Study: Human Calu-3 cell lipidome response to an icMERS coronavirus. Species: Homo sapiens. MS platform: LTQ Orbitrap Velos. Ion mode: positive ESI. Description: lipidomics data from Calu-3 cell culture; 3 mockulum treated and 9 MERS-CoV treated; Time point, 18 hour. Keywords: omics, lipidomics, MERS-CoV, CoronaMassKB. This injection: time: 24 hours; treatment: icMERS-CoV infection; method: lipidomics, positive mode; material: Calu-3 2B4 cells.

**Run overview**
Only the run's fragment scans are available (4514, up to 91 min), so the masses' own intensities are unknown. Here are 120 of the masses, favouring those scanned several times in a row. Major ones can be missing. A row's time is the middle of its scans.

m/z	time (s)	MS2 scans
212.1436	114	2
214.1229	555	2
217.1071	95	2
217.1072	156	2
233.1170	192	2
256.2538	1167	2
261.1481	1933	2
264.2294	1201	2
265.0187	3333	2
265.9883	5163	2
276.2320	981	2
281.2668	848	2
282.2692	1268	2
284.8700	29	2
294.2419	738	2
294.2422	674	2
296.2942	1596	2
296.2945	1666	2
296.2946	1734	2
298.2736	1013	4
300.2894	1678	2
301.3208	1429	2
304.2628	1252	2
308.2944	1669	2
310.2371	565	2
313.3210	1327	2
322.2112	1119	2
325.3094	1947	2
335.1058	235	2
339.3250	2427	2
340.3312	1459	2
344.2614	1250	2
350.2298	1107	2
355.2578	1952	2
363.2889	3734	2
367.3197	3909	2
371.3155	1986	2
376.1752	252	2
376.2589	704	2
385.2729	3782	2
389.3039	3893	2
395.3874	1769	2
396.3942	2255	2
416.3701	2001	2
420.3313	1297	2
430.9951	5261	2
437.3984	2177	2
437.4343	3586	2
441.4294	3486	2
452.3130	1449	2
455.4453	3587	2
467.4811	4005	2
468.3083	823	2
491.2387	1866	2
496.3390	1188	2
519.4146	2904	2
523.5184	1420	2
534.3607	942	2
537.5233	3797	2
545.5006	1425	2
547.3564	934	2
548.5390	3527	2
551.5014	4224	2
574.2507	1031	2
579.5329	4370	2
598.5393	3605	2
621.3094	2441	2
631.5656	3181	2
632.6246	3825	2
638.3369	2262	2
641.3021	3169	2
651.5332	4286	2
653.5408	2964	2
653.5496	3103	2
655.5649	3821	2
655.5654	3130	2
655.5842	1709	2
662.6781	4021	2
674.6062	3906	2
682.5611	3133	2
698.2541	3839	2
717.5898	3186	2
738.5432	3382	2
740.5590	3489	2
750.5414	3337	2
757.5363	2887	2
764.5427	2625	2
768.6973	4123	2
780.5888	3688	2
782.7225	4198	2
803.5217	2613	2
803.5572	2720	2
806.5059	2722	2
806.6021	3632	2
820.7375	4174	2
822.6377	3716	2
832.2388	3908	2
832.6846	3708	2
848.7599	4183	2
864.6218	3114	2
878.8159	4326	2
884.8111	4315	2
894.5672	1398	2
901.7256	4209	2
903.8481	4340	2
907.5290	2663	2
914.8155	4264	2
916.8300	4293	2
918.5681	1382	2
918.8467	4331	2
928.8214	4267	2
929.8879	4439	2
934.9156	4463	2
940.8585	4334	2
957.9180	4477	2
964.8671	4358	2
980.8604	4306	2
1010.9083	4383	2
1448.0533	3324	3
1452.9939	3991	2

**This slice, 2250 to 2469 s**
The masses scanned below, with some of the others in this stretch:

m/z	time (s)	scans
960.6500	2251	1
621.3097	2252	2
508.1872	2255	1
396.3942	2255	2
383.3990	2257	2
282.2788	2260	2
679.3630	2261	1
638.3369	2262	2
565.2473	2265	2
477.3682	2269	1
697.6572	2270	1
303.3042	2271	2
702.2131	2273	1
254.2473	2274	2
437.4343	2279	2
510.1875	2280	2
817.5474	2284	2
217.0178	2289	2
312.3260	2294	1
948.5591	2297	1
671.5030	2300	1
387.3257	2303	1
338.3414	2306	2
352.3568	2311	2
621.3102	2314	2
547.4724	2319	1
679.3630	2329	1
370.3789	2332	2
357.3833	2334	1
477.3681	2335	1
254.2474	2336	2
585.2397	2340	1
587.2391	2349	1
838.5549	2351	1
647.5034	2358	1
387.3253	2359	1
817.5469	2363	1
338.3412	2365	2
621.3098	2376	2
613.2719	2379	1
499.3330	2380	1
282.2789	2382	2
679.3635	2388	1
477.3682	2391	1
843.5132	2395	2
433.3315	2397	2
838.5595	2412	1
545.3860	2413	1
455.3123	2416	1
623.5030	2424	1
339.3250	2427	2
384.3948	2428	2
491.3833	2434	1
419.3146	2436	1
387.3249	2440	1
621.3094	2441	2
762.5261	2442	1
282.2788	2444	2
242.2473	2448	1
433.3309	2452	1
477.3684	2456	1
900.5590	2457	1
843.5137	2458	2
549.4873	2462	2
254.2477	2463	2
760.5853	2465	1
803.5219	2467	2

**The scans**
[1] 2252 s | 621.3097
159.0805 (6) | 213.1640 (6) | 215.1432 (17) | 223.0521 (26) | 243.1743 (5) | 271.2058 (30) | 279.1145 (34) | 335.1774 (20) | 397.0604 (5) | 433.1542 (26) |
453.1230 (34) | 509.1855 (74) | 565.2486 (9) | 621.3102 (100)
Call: C33H51O7P2+; most likely C33H50O7P2 as [M+H]+. No structure assigned. Class: Benzene and substituted derivatives.
Annotated peaks: 159.0805 C11H11O+; 213.1640 C16H21+; 215.1432 C15H19O+; 223.0521 C11H12O3P+; 243.1743 C17H23O+; 271.2058 C19H27O+; 279.1145 C15H20O3P+; 335.1774 C19H28O3P+; 397.0604 C17H19O7P2+; 433.1542 C19H31O7P2+; 453.1230 C21H27O7P2+; 509.1855 C25H35O7P2+; 565.2486 C29H43O7P2+ (loss of C4H8); 621.3102 C33H51O7P2+ (precursor)

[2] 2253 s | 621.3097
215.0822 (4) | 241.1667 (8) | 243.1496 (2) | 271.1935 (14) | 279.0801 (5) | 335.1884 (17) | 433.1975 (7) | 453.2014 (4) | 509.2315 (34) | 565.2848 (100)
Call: C33H51O7P2+; most likely C33H50O7P2 as [M+H]+. No structure assigned. Class: Benzene and substituted derivatives. This scan alone may not settle the call.
Possible structures for C33H50O7P2 [M+H]+ (probability): CC(C)(C)c1ccc(OP2OCC3(CO2)COP(=O)(Oc2ccc(C(C)(C)C)cc2C(C)(C)C)OC3)c(C(C)(C)C)c1 (29%); CC(C)(C)c1ccc(OP2(=O)OCC3(CO2)COP(=O)(c2ccc(C(C)(C)C)cc2C(C)(C)C)OC3)c(C(C)(C)C)c1 (in silico) (3%); other (68%)
Annotated peaks: 279.0801 C21H11O+; 335.1884 C16H33O3P2+; 565.2848 C30H47O6P2+ (loss of C3H4O)

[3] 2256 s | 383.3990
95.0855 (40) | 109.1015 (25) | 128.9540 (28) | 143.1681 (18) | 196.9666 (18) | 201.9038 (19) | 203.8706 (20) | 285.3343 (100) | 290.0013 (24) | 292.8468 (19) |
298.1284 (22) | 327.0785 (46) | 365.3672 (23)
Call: Best ion formula, uncertain: C24H51N2O+. This scan alone may not settle the call.

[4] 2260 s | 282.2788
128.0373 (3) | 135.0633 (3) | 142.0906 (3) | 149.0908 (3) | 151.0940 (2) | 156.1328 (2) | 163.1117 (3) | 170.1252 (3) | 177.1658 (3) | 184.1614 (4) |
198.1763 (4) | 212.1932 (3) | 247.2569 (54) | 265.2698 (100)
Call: Best ion formula, uncertain: C18H36NO+. This scan alone may not settle the call. Much of the strong signal is not assigned to this ion.

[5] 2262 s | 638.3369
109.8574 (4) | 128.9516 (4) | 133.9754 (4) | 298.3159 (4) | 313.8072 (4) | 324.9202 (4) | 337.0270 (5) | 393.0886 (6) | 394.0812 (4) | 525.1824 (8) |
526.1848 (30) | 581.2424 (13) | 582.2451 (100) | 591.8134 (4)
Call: Best ion formula, uncertain: C33H54NO7P2+. Another ion of the same compound would help confirm this. Much of the strong signal is not assigned to this ion.

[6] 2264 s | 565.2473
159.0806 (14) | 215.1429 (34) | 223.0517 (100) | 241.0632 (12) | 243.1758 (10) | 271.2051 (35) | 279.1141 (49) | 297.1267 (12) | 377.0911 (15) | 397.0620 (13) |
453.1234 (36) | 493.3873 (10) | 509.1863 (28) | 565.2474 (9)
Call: Best ion formula, uncertain: C29H43O7P2+.
Annotated peaks: 159.0806 C11H11O+; 215.1429 C15H19O+; 223.0517 C11H12O3P+; 241.0632 C11H14O4P+; 271.2051 C19H27O+; 279.1141 C15H20O3P+; 297.1267 C22H17O+; 377.0911 C15H23O7P2+; 453.1234 C21H27O7P2+; 509.1863 C25H35O7P2+ (loss of C4H8); 565.2474 C29H43O7P2+ (precursor)

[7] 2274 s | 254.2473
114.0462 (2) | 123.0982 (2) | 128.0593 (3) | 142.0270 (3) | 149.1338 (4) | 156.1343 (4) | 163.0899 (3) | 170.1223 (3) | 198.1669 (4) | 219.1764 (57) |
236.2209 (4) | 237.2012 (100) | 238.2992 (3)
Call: Composition C16H32NO+; not identified further. This scan alone may not settle the call. Much of the strong signal is not assigned to this ion.

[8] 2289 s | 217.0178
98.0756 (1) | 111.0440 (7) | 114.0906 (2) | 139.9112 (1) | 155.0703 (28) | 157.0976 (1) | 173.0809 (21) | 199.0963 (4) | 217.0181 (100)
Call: Low-mass fragments fit 111.0440 C6H7O2+. No formula scored well. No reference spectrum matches.

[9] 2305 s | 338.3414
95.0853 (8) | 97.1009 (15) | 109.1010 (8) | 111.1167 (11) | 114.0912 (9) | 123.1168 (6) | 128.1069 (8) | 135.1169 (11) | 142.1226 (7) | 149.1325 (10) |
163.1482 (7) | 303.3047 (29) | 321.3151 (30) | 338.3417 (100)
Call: FA 22:1 amide, C22H43NO, [M+H]+ (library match). The chain is known only by its carbons and double bonds. Class: fatty acid amide.
Annotated peaks: 97.1009 C7H13+; 109.1010 C8H13+; 111.1167 C8H15+; 114.0912 C6H12NO+; 123.1168 C9H15+; 128.1069 C7H14NO+; 135.1169 C10H15+; 142.1226 C8H16NO+; 149.1325 C11H17+; 163.1482 C12H19+; 303.3047 C22H39+ (loss of H2O + NH3); 321.3151 C22H41O+ (loss of NH3); 338.3417 C22H44NO+ (precursor)

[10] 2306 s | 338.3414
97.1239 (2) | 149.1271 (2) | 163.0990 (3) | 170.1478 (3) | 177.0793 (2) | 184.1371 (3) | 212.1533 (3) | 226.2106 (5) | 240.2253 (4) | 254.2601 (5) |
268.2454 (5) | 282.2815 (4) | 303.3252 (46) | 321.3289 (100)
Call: Best ion formula, uncertain: C22H44NO+. This scan alone may not settle the call. Much of the strong signal is not assigned to this ion.

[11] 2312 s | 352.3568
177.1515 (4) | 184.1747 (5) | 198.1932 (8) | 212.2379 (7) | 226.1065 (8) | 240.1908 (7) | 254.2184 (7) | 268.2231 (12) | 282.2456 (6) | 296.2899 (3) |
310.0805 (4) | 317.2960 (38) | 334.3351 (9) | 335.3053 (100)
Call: Composition C23H46NO+; not identified further. This scan alone may not settle the call. Much of the strong signal is not assigned to this ion.

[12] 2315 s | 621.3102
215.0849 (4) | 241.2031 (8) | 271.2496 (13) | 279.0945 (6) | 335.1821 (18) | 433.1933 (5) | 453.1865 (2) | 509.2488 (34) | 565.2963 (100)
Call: Composition C33H51O7P2+; not identified further. This scan alone may not settle the call. Much of the strong signal is not assigned to this ion.

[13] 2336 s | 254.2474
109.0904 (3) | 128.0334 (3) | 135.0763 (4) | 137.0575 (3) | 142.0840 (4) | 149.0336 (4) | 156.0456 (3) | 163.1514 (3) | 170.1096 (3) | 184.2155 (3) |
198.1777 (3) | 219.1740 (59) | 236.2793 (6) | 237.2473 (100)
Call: Composition C16H32NO+; not identified further. This scan alone may not settle the call.

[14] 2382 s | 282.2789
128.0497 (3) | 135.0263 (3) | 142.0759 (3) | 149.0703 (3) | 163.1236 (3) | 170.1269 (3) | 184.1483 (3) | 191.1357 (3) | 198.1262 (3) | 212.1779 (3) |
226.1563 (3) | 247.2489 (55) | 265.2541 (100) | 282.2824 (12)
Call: Best ion formula, uncertain: C18H36NO+.

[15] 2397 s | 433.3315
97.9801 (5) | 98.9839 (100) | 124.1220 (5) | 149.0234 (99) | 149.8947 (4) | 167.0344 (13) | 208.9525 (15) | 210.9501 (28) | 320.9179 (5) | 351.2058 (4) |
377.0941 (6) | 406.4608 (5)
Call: Best ion formula, uncertain: C27H45O4+.

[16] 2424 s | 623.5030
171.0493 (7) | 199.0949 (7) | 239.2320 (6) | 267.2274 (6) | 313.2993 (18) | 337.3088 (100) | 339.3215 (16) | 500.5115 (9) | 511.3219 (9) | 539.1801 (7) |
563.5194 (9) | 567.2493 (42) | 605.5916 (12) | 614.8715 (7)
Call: Best ion formula, uncertain: C41H67O4+.
Annotated peaks: 337.3088 C22H41O2+

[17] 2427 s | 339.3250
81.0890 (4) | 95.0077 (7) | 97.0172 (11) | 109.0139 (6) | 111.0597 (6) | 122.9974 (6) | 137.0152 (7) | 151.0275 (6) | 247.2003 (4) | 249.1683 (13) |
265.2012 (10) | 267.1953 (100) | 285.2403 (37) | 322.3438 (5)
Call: Composition C22H43O2+; not identified further. This scan alone may not settle the call. Much of the strong signal is not assigned to this ion.

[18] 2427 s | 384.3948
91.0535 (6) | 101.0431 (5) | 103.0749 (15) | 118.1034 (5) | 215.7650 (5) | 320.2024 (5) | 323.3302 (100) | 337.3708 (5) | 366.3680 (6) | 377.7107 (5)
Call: Low-mass fragments fit 91.0535 C7H7+. Tentative formulas, best first: C23H50N3O+ 0.34. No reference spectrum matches.

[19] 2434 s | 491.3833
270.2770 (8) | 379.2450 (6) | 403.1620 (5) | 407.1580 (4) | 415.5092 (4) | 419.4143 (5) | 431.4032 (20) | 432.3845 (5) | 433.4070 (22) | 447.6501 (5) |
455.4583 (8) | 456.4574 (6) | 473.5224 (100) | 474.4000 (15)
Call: Best ion formula, uncertain: C29H51N2O4+. This scan alone may not settle the call.

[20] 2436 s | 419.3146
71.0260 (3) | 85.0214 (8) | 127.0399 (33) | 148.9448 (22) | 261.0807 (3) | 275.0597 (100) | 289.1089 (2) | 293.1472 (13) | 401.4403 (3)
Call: Composition C26H43O4+; not identified further. This scan alone may not settle the call. Much of the strong signal is not assigned to this ion.

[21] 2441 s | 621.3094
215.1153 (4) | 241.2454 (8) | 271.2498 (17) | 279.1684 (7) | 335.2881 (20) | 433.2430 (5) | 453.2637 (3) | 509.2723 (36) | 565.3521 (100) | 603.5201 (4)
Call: Composition C33H51O7P2+; not identified further. This scan alone may not settle the call. Much of the strong signal is not assigned to this ion.

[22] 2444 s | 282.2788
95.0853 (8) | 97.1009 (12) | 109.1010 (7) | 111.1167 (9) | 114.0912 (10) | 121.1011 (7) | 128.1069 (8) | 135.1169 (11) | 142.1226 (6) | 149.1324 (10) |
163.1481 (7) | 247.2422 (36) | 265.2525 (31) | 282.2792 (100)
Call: A weak lead: FA 18:1 amide, C18H35NO, [M+H]+.
Annotated peaks: 95.0853 C7H11+; 97.1009 C7H13+; 109.1010 C8H13+; 111.1167 C8H15+; 114.0912 C6H12NO+; 121.1011 C9H13+; 128.1069 C7H14NO+; 135.1169 C10H15+; 142.1226 C8H16NO+; 149.1324 C11H17+; 247.2422 C18H31+ (loss of H2O + NH3); 265.2525 C18H33O+ (loss of NH3); 282.2792 C18H36NO+ (precursor)

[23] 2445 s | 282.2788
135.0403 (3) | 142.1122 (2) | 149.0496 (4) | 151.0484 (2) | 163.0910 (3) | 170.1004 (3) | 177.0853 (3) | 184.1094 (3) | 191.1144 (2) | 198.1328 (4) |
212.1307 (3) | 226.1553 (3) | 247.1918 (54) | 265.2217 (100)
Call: Best ion formula, uncertain: C18H36NO+. Much of the strong signal is not assigned to this ion.

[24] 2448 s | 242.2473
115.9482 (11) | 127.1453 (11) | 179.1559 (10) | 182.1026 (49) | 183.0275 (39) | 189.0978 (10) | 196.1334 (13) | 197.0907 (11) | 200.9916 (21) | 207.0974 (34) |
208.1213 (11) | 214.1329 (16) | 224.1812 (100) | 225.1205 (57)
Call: Best ion formula, uncertain: C15H32NO+. This scan alone may not settle the call.

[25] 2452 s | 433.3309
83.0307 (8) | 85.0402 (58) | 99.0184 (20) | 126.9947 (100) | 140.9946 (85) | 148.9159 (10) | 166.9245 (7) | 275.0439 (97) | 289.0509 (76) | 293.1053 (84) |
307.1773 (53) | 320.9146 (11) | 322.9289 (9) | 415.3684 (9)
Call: Best ion formula, uncertain: C27H45O4+. This scan alone may not settle the call. Much of the strong signal is not assigned to this ion.

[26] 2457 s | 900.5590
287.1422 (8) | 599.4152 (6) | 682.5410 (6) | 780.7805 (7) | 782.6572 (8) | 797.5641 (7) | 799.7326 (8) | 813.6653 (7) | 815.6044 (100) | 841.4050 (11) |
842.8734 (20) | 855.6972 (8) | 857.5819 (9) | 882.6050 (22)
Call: Best ion formula, uncertain: C47H83NO13P+. Another ion of the same compound would help confirm this. Much of the strong signal is not assigned to this ion.

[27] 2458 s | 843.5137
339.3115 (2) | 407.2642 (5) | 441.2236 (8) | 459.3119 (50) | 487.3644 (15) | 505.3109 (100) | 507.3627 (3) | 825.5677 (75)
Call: C46H77NaO10P+; most likely C46H77O10P as [M+Na]+. No structure assigned. Class: Glycerophospholipids. This scan alone may not settle the call.
Annotated peaks: 459.3119 C28H43O5+; 487.3644 C27H51O7+

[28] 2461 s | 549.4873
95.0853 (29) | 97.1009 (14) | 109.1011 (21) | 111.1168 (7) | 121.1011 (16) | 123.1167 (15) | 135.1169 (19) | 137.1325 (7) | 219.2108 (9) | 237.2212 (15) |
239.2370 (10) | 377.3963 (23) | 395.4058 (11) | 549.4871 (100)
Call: C35H65O4+; most likely C35H66O5 as [M+H-H2O]+. No structure assigned. Class: Glycerolipids.
Annotated peaks: 95.0853 C7H11+; 97.1009 C7H13+; 109.1011 C8H13+; 111.1168 C8H15+; 121.1011 C9H13+; 123.1167 C9H15+; 135.1169 C10H15+; 137.1325 C10H17+; 219.2108 C16H27+; 237.2212 C16H29O+; 239.2370 C16H31O+; 549.4871 C35H65O4+ (precursor)

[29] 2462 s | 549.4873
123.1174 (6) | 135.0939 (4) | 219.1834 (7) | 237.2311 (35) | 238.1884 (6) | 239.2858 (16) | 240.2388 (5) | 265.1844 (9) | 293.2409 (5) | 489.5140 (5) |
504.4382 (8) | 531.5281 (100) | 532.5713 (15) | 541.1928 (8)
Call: Composition C35H65O4+; not identified further. This scan alone may not settle the call.

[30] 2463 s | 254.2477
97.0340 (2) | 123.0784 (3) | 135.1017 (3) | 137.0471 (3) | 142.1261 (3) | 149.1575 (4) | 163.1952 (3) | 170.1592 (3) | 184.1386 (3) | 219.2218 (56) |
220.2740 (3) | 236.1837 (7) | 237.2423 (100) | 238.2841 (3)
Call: Composition C16H32NO+; not identified further. This scan alone may not settle the call. Much of the strong signal is not assigned to this ion.

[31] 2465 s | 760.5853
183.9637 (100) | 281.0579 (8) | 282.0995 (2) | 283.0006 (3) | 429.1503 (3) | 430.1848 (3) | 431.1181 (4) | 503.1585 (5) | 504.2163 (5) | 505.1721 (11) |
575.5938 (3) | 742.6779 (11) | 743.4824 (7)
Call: A weak lead: PC 34:1, C42H82NO8P, [M+H]+.
Annotated peaks: 183.9637 C2H3NO7P+; 281.0579 C13H14O5P+

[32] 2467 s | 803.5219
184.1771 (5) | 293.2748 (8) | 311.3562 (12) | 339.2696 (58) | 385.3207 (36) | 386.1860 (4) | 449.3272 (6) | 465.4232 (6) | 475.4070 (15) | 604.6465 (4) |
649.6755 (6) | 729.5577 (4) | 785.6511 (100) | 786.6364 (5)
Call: Best ion formula, uncertain: C46H76O9P+.

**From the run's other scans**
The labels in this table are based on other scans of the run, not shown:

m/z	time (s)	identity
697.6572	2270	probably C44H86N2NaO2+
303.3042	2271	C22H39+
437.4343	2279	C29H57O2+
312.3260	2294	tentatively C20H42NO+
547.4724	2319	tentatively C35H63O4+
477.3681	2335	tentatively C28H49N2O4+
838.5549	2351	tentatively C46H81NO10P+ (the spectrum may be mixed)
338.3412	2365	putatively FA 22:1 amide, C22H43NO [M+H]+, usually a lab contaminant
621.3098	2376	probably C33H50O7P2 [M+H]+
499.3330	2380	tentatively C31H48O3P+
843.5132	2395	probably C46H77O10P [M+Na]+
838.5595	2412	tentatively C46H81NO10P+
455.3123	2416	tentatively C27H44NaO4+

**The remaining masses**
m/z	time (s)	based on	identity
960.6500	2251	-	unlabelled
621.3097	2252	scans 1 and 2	probably C33H50O7P2 [M+H]+
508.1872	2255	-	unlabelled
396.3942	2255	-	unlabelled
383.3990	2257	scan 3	tentatively C24H51N2O+
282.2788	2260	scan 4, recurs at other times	tentatively C18H36NO+ (the spectrum may be mixed) (perhaps background, or a peak's tail)
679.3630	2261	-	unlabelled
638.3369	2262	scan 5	tentatively C33H54NO7P2+ (the spectrum may be mixed)
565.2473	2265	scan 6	tentatively C29H43O7P2+
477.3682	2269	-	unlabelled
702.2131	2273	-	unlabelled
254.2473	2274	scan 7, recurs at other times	probably C16H32NO+ (the spectrum may be mixed) (perhaps background, or a peak's tail)
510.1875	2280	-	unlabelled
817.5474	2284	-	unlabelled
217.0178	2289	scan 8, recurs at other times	unlabelled (perhaps background, or a peak's tail)
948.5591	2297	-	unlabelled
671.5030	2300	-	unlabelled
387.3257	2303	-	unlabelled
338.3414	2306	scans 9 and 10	putatively FA 22:1 amide, C22H43NO [M+H]+, usually a lab contaminant
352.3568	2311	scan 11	probably C23H46NO+ (the spectrum may be mixed)
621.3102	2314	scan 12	probably C33H51O7P2+ (the spectrum may be mixed)
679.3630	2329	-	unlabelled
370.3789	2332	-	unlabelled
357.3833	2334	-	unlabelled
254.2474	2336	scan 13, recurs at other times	probably C16H32NO+ (perhaps background, or a peak's tail)
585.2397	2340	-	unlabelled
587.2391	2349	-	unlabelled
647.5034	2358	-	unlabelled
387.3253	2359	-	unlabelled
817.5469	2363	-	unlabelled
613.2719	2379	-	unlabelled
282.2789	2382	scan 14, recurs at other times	tentatively C18H36NO+ (perhaps background, or a peak's tail)
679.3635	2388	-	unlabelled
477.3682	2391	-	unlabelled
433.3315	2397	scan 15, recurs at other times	tentatively C27H45O4+ (perhaps background, or a peak's tail)
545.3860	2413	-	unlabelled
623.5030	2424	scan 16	tentatively C41H67O4+
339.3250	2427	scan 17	probably C22H43O2+ (the spectrum may be mixed)
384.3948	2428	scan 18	unlabelled
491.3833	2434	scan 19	tentatively C29H51N2O4+
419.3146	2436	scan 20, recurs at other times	probably C26H43O4+ (the spectrum may be mixed) (perhaps background, or a peak's tail)
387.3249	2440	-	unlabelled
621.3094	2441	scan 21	probably C33H51O7P2+ (the spectrum may be mixed)
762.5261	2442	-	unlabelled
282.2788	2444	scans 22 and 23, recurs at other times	tentatively FA 18:1 amide, C18H35NO [M+H]+, usually a lab contaminant (perhaps background, or a peak's tail)
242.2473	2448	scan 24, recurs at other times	tentatively C15H32NO+ (perhaps background, or a peak's tail)
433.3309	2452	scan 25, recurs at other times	tentatively C27H45O4+ (the spectrum may be mixed) (perhaps background, or a peak's tail)
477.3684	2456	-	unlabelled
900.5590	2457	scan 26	tentatively C47H83NO13P+ (the spectrum may be mixed)
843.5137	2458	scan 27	probably C46H77O10P [M+Na]+
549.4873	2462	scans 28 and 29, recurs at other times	probably C35H66O5 [M+H-H2O]+ (perhaps background, or a peak's tail)
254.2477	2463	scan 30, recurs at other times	probably C16H32NO+ (the spectrum may be mixed) (perhaps background, or a peak's tail)
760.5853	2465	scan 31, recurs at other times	tentatively PC 34:1, C42H82NO8P [M+H]+ (perhaps background, or a peak's tail)
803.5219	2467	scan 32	tentatively C46H76O9P+